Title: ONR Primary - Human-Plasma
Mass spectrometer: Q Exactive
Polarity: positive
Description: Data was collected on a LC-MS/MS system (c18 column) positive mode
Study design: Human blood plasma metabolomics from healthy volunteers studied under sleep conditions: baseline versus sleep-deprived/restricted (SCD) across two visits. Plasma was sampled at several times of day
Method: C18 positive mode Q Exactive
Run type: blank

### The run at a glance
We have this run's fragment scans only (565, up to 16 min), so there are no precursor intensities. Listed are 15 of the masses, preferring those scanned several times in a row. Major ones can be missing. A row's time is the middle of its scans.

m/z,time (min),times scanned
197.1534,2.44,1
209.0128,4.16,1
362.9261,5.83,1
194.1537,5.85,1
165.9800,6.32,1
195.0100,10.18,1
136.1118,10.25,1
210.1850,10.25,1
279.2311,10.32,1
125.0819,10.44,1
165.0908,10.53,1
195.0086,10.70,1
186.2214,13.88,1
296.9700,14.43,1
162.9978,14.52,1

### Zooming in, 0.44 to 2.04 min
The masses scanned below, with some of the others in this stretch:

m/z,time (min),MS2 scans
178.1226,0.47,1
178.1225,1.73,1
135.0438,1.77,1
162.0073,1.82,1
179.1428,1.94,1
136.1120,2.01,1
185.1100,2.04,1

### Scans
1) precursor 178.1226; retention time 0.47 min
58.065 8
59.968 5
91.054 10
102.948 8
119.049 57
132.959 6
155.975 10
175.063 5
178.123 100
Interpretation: The ion is C11H16NO+. Estimated probability 1.00.
Assigned peaks:
- 58.065 C3H8N+
- 91.054 C7H7+ (C4H9NO lost)
- 119.049 C8H7O+ (C3H9N lost)
- 178.123 C11H16NO+ precursor
Ranked candidates for C11H16NO [M]+:
- trimethyl(phenacyl)azanium, C[N+](C)(C)CC(=O)c1ccccc1: 23%
- (3-formylphenyl)methyl-trimethylazanium, C[N+](C)(C)Cc1cccc(C=O)c1: 18%
- (2-formylphenyl)methyl-trimethylazanium, C[N+](C)(C)Cc1ccccc1C=O: 17%
- (4-formylphenyl)methyl-trimethylazanium, C[N+](C)(C)Cc1ccc(C=O)cc1: 4%
- other: 38%

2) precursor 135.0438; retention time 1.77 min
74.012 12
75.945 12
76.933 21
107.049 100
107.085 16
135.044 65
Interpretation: Ion C8H7O2+, likely [M+H]+ of C8H6O2; structure open. Estimated probability 0.92.
Assigned peaks:
- 107.049 C7H7O+ (CO lost)
- 135.044 C8H7O2+ precursor
Ranked candidates for C8H6O2 [M+H]+:
- Phthalaldehyde, O=Cc1ccccc1C=O: 32%
- other: 68%

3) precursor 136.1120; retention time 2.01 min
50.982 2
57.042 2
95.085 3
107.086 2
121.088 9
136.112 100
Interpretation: The ion is C9H14N+. Estimated probability 1.00.
Assigned peaks:
- 95.085 C7H11+ (C2H3N lost)
- 107.086 C8H11+ (CH3N lost)
- 121.088 C8H11N+•
- 136.112 C9H14N+ precursor

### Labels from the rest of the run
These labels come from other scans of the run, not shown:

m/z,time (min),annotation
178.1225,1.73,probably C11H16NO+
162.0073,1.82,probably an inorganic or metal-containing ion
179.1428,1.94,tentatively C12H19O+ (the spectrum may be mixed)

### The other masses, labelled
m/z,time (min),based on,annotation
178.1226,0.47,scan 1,C11H16NO+
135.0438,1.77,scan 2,probably C8H6O2 [M+H]+
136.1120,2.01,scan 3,C9H14N+
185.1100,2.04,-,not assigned